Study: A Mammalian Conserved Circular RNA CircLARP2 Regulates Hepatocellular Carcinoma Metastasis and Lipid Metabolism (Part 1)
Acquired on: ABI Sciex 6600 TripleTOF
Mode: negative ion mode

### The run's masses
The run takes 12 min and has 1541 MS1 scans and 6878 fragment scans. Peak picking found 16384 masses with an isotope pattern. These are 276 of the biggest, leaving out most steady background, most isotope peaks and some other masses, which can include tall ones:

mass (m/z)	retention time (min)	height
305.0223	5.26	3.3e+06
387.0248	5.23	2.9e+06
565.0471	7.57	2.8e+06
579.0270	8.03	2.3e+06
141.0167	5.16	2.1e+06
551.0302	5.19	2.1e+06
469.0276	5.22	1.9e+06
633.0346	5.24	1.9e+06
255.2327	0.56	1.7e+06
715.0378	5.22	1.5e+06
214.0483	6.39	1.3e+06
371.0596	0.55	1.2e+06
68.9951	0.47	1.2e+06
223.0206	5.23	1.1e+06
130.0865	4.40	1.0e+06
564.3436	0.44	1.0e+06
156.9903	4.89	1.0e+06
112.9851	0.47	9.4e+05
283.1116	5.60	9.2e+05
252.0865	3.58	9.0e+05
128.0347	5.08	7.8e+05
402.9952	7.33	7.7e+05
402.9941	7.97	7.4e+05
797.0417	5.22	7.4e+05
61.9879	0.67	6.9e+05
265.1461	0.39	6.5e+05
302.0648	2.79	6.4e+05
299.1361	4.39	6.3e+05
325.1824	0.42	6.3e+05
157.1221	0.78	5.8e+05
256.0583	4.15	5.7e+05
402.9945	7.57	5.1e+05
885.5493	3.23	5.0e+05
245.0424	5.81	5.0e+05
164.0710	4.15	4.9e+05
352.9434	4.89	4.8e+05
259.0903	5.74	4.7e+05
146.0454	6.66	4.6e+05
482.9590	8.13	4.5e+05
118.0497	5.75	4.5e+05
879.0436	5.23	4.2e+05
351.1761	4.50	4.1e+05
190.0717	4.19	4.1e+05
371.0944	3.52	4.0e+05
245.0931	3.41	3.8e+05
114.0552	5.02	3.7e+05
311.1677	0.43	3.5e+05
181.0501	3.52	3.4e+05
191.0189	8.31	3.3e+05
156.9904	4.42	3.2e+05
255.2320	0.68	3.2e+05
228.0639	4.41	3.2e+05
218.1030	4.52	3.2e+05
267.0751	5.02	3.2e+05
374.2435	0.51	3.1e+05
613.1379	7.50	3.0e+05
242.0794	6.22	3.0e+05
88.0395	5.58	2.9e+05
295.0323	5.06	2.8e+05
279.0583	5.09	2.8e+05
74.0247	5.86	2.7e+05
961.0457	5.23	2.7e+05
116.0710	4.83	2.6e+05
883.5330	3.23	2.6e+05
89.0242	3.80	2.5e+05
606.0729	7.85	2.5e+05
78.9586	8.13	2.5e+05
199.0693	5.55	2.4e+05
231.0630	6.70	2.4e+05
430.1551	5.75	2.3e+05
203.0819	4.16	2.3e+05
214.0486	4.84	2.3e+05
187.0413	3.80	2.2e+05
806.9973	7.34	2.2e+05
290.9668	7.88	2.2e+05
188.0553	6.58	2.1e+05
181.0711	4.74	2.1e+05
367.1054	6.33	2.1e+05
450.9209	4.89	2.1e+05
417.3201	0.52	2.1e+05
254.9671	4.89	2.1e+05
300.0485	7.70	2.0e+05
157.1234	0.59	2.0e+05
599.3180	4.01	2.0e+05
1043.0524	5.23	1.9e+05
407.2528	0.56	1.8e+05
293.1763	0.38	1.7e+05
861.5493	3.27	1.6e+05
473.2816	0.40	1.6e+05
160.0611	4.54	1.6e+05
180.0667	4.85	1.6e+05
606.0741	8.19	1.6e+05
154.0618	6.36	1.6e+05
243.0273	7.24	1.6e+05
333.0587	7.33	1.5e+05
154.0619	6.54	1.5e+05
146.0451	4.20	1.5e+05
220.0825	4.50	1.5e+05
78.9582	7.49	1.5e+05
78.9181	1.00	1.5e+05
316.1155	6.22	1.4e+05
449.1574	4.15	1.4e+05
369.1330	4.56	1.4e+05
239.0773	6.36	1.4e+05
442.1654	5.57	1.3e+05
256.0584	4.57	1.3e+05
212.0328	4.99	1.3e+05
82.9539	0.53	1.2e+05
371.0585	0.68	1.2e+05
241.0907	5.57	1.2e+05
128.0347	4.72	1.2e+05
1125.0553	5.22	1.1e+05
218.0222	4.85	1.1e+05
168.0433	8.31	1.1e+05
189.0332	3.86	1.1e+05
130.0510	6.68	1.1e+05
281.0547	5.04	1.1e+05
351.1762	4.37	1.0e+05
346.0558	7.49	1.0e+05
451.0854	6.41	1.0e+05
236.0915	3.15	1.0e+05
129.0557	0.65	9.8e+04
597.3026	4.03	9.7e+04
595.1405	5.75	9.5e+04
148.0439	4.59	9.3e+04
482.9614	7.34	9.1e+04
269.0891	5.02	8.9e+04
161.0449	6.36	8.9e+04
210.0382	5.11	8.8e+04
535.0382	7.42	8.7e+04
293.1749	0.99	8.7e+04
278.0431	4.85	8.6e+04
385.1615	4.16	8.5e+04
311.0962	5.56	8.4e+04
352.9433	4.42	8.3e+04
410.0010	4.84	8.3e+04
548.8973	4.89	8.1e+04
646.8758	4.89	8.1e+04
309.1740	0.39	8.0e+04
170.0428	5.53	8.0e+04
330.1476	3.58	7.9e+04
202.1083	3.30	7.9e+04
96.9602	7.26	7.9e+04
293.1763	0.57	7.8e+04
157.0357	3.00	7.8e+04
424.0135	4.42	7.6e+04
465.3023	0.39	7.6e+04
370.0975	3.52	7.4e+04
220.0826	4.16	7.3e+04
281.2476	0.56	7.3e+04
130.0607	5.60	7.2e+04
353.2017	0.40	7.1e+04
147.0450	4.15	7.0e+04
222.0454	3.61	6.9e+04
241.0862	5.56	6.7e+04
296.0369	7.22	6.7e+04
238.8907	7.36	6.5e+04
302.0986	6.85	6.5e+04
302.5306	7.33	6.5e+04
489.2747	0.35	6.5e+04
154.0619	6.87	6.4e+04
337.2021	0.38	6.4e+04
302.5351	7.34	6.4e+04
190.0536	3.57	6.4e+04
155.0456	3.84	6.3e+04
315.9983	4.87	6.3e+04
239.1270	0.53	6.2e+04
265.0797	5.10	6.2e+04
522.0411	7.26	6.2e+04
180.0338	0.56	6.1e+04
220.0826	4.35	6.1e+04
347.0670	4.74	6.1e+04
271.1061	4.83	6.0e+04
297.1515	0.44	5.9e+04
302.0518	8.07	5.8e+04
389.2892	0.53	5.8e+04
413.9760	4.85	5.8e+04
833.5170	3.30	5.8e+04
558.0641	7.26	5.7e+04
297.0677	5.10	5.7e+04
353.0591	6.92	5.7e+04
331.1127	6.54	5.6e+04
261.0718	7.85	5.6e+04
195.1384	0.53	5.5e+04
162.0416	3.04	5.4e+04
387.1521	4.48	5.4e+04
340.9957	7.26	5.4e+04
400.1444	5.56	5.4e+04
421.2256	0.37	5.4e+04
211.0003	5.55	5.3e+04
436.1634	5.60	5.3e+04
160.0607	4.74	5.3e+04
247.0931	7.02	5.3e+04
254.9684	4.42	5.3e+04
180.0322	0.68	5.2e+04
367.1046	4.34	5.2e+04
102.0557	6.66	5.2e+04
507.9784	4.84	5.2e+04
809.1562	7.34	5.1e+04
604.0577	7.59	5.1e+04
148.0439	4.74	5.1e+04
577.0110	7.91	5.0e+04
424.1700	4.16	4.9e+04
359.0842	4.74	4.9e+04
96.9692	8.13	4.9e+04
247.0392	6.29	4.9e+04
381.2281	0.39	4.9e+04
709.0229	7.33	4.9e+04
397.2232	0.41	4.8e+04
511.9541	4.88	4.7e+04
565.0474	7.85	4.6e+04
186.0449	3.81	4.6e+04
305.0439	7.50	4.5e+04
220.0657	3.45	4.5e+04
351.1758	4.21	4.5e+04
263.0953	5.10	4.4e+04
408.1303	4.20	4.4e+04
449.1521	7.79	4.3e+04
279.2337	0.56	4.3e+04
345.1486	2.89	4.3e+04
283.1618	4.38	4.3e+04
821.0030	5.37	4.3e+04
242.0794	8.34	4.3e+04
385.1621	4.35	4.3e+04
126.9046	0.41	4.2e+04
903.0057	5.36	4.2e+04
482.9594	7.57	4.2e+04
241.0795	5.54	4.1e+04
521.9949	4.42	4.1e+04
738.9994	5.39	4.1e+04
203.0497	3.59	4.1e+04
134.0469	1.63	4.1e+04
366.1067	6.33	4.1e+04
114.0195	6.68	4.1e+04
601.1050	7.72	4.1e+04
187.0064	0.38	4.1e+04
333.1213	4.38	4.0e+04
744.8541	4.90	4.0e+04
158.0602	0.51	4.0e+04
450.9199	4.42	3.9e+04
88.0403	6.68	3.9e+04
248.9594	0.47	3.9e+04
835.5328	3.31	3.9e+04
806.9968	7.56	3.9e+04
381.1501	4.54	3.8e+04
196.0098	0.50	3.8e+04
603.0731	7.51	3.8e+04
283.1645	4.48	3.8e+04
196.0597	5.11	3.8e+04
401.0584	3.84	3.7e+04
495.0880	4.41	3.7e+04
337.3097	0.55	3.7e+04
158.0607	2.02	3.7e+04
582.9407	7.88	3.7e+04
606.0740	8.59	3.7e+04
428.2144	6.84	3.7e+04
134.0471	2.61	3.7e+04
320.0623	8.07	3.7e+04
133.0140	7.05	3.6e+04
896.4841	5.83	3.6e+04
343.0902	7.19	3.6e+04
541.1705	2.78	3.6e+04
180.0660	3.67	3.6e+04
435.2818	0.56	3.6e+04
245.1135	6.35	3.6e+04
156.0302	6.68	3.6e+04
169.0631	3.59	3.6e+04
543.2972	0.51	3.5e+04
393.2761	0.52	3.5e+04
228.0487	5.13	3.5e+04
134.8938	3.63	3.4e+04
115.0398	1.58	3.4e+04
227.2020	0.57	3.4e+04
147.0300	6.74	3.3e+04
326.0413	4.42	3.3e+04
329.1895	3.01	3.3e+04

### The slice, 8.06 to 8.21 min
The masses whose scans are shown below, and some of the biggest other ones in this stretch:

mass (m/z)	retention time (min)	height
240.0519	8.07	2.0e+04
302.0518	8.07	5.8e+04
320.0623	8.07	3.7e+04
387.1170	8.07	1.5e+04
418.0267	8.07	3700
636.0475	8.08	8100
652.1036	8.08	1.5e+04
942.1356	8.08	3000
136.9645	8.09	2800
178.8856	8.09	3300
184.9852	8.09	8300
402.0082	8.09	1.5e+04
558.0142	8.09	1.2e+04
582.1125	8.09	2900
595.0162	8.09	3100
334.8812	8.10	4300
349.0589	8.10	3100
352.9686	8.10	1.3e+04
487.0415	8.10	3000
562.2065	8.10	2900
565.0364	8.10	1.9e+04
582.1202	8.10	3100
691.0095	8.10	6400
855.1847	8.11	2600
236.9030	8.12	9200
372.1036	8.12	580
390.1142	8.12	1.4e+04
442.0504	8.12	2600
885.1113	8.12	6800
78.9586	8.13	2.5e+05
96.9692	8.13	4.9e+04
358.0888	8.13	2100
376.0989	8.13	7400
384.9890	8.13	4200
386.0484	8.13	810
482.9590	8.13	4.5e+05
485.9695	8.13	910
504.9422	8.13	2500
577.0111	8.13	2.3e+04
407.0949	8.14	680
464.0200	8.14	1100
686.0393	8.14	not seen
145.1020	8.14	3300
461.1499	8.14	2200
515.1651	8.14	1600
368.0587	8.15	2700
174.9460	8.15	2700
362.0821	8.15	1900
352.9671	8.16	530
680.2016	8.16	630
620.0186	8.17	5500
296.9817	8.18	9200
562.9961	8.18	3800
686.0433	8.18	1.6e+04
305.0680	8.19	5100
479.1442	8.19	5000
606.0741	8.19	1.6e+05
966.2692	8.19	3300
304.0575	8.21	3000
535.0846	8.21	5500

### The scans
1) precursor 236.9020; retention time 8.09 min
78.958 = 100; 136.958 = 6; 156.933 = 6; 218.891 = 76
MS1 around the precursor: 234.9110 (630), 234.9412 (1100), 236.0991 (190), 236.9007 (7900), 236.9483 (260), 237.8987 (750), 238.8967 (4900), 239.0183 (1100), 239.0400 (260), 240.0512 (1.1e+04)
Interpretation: Reads as inorganic or metal-containing ion.

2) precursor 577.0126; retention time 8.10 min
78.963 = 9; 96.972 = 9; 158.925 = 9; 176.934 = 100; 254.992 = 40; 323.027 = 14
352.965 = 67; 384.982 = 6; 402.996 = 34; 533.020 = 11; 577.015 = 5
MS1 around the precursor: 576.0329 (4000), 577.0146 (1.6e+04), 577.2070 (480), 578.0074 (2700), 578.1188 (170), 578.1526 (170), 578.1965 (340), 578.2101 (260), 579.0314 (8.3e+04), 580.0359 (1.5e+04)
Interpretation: Likely formula C15H20N2O18P2 ([M-H]-, ion C15H19N2O18P2-).
Chance of each structure for C15H20N2O18P2 [M-H]-:
O=CC(COP(=O)(O)OP(=O)(O)OC1OC(C(=O)O)C(O)C(O)C1O)OC(C=O)n1ccc(=O)[nH]c1=O: 0.13
O=C(O)C1OC(OP(=O)(O)OP(=O)(O)OCC2OC(n3ccc(=O)[nH]c3=O)C(O)C2O)C(O)C(O)C1=O (in silico): 0.13
other: 0.74
Annotated peaks:
533.020 = C14H19N2O16P2- (loss of CO2)
577.015 = C15H19N2O18P2- (precursor)

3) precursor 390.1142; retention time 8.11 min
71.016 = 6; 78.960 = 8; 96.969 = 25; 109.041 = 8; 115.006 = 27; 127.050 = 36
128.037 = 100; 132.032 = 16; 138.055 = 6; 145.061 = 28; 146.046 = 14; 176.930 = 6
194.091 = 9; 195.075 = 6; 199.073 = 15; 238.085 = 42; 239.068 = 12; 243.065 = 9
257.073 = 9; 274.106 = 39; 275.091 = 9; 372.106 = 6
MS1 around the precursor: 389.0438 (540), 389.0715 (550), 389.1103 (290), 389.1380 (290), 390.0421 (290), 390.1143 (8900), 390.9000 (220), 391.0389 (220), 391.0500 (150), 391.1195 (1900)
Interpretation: [M-H]- of C14H21N3O10; a weak lead is Glu-Glu-Asp, NC(CCC(=O)O)C(=O)NC(CCC(=O)O)C(=O)NC(CC(=O)O)C(=O)O or something close to it.
Chance of each structure for C14H21N3O10 [M-H]-:
Glu-Glu-Asp, NC(CCC(=O)O)C(=O)NC(CCC(=O)O)C(=O)NC(CC(=O)O)C(=O)O: 0.12
other: 0.88
Annotated peaks:
109.041 = C5H5N2O-
127.050 = C5H7N2O2-
132.032 = C4H6NO4-
138.055 = C7H8NO2-
145.061 = C5H9N2O3-
146.046 = C5H8NO4-
199.073 = C8H11N2O4-
239.068 = C10H11N2O5-
274.106 = C10H16N3O6-
372.106 = C14H18N3O9- (loss of H2O)

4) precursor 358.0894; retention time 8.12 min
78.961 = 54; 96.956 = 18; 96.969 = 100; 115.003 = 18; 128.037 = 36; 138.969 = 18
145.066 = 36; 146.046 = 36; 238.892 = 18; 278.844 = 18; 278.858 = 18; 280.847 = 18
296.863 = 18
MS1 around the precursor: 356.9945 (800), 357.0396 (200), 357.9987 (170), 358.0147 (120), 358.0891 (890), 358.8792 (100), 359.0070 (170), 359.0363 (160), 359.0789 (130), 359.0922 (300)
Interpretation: Composition C13H16N3O9-; not identified further. This ion alone may not settle the call. Much of the strong signal is not assigned to this ion.

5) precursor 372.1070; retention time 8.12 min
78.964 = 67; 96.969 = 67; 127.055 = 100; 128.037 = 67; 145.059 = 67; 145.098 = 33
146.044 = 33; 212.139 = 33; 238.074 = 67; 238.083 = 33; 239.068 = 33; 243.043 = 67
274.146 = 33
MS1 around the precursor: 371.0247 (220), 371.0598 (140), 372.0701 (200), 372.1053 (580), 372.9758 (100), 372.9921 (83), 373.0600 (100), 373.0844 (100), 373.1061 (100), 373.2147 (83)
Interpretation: Comes out with scan 3, and the two masses fit one molecule, C14H21N3O10, as [M-H]- there and [M-H-H2O]- here. So this ion is probably C14H18N3O9-.
Annotated peaks:
127.055 = C10H7-
145.098 = C6H13N2O2-
146.044 = C5H8NO4-
238.074 = C11H12NO5-
238.083 = C10H12N3O4-
239.068 = C10H11N2O5-
243.043 = C12H7N2O4-

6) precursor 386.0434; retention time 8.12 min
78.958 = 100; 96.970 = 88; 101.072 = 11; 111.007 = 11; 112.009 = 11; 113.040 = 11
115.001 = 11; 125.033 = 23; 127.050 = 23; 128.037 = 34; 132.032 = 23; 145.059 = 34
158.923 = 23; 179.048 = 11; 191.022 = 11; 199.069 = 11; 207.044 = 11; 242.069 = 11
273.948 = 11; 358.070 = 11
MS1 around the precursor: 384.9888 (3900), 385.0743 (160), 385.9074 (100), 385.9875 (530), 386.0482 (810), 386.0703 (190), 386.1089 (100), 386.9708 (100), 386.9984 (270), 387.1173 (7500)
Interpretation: Small ions: 113.040 C9H5-, 101.072 C4H9N2O-. Formula: undetermined. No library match.

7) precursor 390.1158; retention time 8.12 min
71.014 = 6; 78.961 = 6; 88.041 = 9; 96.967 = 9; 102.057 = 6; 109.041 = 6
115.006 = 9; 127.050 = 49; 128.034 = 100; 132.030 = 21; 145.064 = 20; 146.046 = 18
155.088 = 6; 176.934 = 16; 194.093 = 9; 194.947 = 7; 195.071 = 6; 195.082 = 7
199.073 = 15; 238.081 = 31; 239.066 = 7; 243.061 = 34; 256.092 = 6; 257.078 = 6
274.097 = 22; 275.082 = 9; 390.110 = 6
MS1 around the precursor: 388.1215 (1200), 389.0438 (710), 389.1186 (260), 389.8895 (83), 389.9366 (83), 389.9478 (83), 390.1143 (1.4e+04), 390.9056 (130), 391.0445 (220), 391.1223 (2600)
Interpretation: Likely formula C14H21N3O10 ([M-H]-, ion C14H20N3O10-).
Chance of each structure for C14H21N3O10 [M-H]-:
Glu-Glu-Asp, NC(CCC(=O)O)C(=O)NC(CCC(=O)O)C(=O)NC(CC(=O)O)C(=O)O: 0.20
other: 0.80
Annotated peaks:
71.014 = C3H3O2-
88.041 = C3H6NO2-
102.057 = C4H8NO2-
109.041 = C5H5N2O-
127.050 = C5H7N2O2-
128.034 = C5H6NO3-
132.030 = C4H6NO4-
146.046 = C5H8NO4-
194.093 = C9H12N3O2-
199.073 = C8H11N2O4-
239.066 = C10H11N2O5-
243.061 = C9H11N2O6-
256.092 = C10H14N3O5-
257.078 = C10H13N2O6-

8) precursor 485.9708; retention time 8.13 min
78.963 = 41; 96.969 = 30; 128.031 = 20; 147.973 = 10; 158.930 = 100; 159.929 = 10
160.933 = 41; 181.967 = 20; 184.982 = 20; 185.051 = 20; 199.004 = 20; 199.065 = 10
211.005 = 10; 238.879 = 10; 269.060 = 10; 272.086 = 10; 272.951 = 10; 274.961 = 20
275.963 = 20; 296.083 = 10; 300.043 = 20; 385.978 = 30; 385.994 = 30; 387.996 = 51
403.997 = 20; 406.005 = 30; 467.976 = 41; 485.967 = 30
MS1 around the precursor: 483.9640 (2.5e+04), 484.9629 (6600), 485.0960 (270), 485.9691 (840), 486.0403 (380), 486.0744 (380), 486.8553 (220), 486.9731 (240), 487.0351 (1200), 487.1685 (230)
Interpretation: Neutral losses: HPO3 to 406.005, H3PO4 to 387.996. Formula: undetermined. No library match. The spectrum may be mixed.

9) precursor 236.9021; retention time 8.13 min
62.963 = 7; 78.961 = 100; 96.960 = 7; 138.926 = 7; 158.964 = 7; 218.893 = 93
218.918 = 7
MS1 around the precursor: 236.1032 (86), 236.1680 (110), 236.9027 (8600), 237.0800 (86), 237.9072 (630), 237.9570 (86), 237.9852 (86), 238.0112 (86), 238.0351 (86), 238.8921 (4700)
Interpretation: Reads as inorganic or metal-containing ion.

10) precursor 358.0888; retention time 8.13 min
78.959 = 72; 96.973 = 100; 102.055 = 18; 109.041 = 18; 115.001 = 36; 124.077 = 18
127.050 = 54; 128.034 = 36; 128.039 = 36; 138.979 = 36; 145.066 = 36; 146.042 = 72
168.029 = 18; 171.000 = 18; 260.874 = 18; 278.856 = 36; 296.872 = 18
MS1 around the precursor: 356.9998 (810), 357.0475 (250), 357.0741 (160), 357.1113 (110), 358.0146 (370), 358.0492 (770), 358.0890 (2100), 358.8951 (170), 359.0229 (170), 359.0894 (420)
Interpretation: Composition C13H16N3O9-; not identified further. This ion alone may not settle the call.

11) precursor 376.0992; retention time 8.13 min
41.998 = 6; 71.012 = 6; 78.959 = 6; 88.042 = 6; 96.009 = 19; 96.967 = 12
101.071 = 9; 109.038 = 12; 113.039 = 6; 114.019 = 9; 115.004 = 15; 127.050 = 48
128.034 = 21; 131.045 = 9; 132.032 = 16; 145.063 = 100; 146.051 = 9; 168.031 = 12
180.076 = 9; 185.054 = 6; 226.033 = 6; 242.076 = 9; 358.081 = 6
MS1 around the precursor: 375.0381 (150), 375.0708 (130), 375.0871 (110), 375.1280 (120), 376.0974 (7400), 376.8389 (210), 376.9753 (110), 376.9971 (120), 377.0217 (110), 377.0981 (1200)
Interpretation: Likely formula C13H19N3O10 ([M-H]-, ion C13H18N3O10-). Likely class: Carboxylic acids and derivatives. This scan alone may not settle the call.
Chance of each structure for C13H19N3O10 [M-H]-:
Glu-Asp-Asp, NC(CCC(=O)O)C(=O)NC(CC(=O)O)C(=O)NC(CC(=O)O)C(=O)O: 0.17
NC(CCC(=O)NC(CC(=O)O)C(=O)NC(CC(=O)O)C(=O)O)C(=O)O (in silico): 0.14
other: 0.69
Annotated peaks:
41.998 = CNO-
96.009 = C4H2NO2-
101.071 = C4H9N2O-
113.039 = C9H5-
114.019 = C4H4NO3-
115.004 = C4H3O4-
127.050 = C5H7N2O2-
128.034 = C5H6NO3-
131.045 = C4H7N2O3-
132.032 = C4H6NO4-
145.063 = C5H9N2O3-
168.031 = C7H6NO4-
180.076 = C8H10N3O2-

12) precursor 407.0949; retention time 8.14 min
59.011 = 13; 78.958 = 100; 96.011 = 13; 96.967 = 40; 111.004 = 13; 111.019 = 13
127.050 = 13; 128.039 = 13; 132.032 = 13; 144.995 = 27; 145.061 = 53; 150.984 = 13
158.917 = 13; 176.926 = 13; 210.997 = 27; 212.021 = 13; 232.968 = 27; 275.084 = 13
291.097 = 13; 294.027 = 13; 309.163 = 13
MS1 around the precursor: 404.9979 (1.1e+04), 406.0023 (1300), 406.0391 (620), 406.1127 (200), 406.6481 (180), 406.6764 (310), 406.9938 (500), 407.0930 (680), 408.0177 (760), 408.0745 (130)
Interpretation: Small ions: 145.061 C5H9N2O3-, 111.019 C4H3N2O2-. Formula: undetermined. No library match. The spectrum may be mixed.

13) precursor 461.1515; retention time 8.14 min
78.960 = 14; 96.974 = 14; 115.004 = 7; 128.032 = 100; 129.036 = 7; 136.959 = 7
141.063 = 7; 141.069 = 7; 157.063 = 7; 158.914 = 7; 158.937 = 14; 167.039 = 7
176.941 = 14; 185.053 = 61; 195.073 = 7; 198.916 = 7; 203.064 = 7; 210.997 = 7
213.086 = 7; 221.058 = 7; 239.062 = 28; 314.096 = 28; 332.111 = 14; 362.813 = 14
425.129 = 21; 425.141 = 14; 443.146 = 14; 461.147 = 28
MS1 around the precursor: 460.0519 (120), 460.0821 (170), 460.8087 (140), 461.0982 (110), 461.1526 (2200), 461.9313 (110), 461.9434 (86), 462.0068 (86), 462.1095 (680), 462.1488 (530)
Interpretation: Neutral losses: 2 H2O to 425.129, C5H7NO3 to 332.111. Small ions: 115.004 C4H3O4-. Formula: undetermined. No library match.

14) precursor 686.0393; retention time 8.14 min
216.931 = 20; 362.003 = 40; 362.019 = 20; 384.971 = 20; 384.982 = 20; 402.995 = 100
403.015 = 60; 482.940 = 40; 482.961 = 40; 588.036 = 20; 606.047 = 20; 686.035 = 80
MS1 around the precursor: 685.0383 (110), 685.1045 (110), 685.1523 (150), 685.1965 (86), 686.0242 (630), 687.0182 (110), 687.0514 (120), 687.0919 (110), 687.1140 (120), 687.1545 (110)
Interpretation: Likely CC(=O)NC1C(OP(=O)(O)OP(=O)(O)OCC2OC(n3ccc(=O)[nH]c3=O)C(O)C2O)OC(CO)C(O)C1OP(=O)(O)O (C17H28N3O20P3, [M-H]-).
Chance of each structure for C17H28N3O20P3 [M-H]-:
CC(=O)NC1C(OP(=O)(O)OP(=O)(O)OCC2OC(n3ccc(=O)[nH]c3=O)C(O)C2O)OC(CO)C(O)C1OP(=O)(O)O: 0.70
other: 0.30
Annotated peaks:
216.931 = C2H3O8P2-
482.961 = C9H14N2O15P3-
686.035 = C17H27N3O20P3- (precursor)

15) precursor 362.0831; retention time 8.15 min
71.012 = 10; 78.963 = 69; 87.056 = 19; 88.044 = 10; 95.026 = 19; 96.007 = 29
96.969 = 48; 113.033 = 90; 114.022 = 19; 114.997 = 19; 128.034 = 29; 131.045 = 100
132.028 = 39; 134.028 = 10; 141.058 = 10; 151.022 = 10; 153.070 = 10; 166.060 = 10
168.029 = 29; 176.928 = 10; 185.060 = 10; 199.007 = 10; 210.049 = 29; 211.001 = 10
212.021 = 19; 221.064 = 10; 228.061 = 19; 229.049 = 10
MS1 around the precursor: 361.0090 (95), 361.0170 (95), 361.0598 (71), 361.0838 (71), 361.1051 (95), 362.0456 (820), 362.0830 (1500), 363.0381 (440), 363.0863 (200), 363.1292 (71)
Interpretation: Likely formula C12H17N3O10 ([M-H]-, ion C12H16N3O10-). This scan alone may not settle the call.
Chance of each structure for C12H17N3O10 [M-H]-:
Asp-Asp-Asp, NC(CC(=O)O)C(=O)NC(CC(=O)O)C(=O)NC(CC(=O)O)C(=O)O: 0.41
other: 0.59
Annotated peaks:
87.056 = C3H7N2O-
95.026 = C4H3N2O-
128.034 = C5H6NO3-
131.045 = C4H7N2O3-
168.029 = C7H6NO4-
212.021 = C8H6NO6-
228.061 = C8H10N3O5-

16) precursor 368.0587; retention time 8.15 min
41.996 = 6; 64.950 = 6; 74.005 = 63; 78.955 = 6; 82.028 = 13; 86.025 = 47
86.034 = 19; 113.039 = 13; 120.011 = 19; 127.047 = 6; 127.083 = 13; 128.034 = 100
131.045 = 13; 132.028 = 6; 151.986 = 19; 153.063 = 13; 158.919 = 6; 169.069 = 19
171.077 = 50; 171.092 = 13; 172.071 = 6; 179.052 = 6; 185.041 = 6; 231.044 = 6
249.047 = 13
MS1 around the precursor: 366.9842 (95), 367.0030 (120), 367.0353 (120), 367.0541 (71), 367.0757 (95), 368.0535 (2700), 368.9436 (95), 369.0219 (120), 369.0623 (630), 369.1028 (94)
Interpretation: Tentatively NC(CCC(=O)NC(CSSCC(N)C(=O)O)C(=O)O)C(=O)O (C11H19N3O7S2, [M-H]-).
Chance of each structure for C11H19N3O7S2 [M-H]-:
NC(CCC(=O)NC(CSSCC(N)C(=O)O)C(=O)O)C(=O)O: 0.61
gamma-glutamylcystine, NC(CCC(=O)C(SSCC(N)C(=O)O)C(N)C(=O)O)C(=O)O: 0.05
other: 0.34
Annotated peaks:
82.028 = C4H4NO-
86.025 = C3H4NO2-
113.039 = C9H5-
128.034 = C5H6NO3-
131.045 = C4H7N2O3-
151.986 = C3H6NO2S2-
169.069 = C9H13OS-
171.077 = C7H11N2O3-
171.092 = C11H11N2-
231.044 = C8H11N2O4S-

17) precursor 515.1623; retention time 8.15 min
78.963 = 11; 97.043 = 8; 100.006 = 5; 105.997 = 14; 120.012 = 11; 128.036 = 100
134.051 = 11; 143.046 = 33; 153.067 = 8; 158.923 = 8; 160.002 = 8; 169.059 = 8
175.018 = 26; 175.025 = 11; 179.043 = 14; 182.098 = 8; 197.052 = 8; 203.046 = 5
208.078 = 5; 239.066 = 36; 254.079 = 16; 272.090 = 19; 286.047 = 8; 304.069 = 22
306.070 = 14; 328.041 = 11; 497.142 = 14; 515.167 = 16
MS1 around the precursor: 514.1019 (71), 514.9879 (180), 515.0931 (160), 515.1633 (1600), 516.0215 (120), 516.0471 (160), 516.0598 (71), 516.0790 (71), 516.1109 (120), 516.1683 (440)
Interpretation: Likely formula C20H28N4O12 ([M-H]-, ion C20H27N4O12-). This scan alone may not settle the call.
Chance of each structure for C20H28N4O12 [M-H]-:
O=C(O)CCC(NC(=O)C(CCC(=O)O)NC(=O)C(CCC(=O)O)NC(=O)C1CCC(=O)N1)C(=O)O (in silico): 0.10
O=C(O)CCC1NC(=O)C(CCC(=O)O)NC(=O)C(CCC(=O)O)NC(=O)C(CCC(=O)O)NC1=O (in silico): 0.05
other: 0.85
Annotated peaks:
128.036 = C5H6NO3-
143.046 = C5H7N2O3-
153.067 = C7H9N2O2-
182.098 = C13H12N-
203.046 = C10H7N2O3-
208.078 = C14H10NO-
239.066 = C10H11N2O5-
254.079 = C10H12N3O5-
306.070 = C7H16NO12-
328.041 = C11H10N3O9-
515.167 = C20H27N4O12- (precursor)

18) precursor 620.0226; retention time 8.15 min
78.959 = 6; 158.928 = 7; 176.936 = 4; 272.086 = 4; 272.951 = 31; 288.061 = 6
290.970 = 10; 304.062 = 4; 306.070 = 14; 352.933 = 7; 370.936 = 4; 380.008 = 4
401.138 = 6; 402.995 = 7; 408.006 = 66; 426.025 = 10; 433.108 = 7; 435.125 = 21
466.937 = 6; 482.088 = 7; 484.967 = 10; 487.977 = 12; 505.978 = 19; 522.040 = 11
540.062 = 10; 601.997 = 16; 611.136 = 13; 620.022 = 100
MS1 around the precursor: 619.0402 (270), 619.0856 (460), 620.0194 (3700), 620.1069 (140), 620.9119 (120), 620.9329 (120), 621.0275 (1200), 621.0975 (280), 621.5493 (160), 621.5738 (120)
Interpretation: Best ion formula, uncertain: C15H21N5O16P3-.

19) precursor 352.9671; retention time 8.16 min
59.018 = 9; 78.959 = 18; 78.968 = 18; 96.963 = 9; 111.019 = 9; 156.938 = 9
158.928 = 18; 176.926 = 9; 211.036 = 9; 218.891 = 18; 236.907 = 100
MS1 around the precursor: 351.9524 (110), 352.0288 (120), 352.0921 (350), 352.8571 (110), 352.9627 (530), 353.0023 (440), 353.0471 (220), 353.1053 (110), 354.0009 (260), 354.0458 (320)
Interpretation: Reads as inorganic or metal-containing ion.

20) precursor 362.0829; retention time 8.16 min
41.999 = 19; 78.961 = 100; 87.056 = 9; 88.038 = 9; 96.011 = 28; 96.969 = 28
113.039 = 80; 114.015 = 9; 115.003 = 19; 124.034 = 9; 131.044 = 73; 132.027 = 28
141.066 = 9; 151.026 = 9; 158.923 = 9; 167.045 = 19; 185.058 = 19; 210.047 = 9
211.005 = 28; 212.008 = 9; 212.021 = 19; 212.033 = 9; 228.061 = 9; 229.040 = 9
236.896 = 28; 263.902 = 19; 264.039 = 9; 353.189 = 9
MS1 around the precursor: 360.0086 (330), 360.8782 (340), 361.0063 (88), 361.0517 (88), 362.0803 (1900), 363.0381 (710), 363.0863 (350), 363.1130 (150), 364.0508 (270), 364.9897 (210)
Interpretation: Composition C12H16N3O10-; not identified further. This scan alone may not settle the call.

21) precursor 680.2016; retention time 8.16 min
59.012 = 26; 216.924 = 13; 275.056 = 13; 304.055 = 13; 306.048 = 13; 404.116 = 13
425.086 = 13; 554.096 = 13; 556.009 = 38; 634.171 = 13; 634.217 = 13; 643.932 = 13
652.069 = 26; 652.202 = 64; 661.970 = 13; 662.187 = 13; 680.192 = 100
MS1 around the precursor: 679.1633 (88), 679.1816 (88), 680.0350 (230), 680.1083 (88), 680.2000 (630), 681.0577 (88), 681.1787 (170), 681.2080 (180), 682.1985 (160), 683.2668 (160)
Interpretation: Neutral losses: H2O to 662.187, CO to 652.202. Small ions: 59.012 C2H3O2-. Formula: undetermined. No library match.

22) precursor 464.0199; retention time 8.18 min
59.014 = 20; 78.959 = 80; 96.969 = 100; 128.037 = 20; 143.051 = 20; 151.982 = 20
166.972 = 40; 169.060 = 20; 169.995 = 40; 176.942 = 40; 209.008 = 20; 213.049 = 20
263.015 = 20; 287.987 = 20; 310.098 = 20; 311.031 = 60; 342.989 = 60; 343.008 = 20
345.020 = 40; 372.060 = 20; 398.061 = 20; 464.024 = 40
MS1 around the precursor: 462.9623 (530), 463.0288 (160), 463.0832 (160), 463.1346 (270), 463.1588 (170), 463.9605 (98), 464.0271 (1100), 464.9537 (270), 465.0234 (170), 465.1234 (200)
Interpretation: Neutral losses: C6H8O6 to 287.987. Small ions: 59.014 C2H3O2-. Formula: undetermined. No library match.

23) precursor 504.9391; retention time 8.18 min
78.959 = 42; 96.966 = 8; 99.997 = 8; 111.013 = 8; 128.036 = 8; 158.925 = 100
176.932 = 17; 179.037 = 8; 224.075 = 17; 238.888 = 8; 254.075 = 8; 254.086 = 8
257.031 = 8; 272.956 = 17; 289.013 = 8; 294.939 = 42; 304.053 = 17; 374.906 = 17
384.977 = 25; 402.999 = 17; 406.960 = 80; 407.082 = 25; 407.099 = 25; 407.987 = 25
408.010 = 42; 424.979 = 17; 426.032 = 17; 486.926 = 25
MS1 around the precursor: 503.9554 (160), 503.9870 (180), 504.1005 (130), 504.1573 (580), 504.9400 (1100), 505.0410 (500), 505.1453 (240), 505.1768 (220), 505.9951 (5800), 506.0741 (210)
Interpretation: Neutral losses: H2O to 486.926, SO3 to 424.979, H3PO4 to 406.960. Formula: undetermined. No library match.

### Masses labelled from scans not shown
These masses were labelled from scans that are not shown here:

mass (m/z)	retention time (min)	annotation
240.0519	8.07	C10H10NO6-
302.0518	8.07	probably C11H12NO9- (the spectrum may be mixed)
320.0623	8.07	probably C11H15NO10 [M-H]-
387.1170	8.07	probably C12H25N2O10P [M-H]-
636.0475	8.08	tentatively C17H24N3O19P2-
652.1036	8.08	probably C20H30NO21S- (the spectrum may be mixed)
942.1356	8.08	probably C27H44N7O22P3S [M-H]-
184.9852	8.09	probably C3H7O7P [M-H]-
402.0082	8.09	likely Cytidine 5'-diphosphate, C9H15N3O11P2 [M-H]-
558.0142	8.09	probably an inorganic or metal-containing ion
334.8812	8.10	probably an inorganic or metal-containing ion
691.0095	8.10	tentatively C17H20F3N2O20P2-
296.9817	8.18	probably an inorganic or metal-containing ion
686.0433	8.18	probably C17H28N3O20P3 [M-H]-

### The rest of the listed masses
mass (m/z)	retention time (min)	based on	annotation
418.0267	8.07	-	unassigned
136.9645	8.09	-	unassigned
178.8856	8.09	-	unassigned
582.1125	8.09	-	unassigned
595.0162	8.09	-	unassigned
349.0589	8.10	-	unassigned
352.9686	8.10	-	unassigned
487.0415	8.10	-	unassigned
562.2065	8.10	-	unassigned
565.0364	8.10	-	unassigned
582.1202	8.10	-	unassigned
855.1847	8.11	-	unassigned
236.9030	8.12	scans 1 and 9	probably an inorganic or metal-containing ion
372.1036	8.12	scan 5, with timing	probably [M-H-H2O]- of the molecule that gives 390.1142 (tentatively Glu-Glu-Asp or an isomer)
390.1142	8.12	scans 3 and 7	tentatively Glu-Glu-Asp or an isomer, C14H21N3O10 [M-H]-
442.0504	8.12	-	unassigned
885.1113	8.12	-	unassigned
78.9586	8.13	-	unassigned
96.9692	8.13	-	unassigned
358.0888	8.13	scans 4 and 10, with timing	probably [M-H-H2O]- of the molecule that gives 376.0989 (C13H19N3O10)
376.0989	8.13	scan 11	probably C13H19N3O10 [M-H]-
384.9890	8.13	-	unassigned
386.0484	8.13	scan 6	unassigned
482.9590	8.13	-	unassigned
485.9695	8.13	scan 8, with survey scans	probably an isotope peak of 482.9590
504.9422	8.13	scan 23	unassigned
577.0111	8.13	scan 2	probably C15H20N2O18P2 [M-H]-
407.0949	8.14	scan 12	unassigned
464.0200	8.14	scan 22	unassigned
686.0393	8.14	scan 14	likely CC(=O)NC1C(OP(=O)(O)OP(=O)(O)OCC2OC(n3ccc(=O)[nH]c3=O)C(O)C2O)OC(CO)C(O)C1OP(=O)(O)O, C17H28N3O20P3 [M-H]- (not in the survey scan, so doubtful)
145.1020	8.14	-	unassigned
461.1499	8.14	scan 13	unassigned
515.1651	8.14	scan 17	probably C20H28N4O12 [M-H]-
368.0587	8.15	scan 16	tentatively NC(CCC(=O)NC(CSSCC(N)C(=O)O)C(=O)O)C(=O)O, C11H19N3O7S2 [M-H]-
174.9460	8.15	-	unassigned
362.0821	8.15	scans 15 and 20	probably C12H17N3O10 [M-H]-
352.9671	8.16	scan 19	probably an inorganic or metal-containing ion
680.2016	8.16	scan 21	unassigned
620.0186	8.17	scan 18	tentatively C15H21N5O16P3-
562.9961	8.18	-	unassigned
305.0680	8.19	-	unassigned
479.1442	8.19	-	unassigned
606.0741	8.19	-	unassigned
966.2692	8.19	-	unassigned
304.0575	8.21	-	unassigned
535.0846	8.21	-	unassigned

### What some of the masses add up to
- At 8.12 min, 2 masses probably come from one molecule, tentatively Glu-Glu-Asp or an isomer (C14H21N3O10): 390.1142 [M-H]- and 372.1036 [M-H-H2O]-.
- At 8.13 min, 2 masses probably come from one molecule, C13H19N3O10: 376.0989 [M-H]- and 358.0888 [M-H-H2O]-.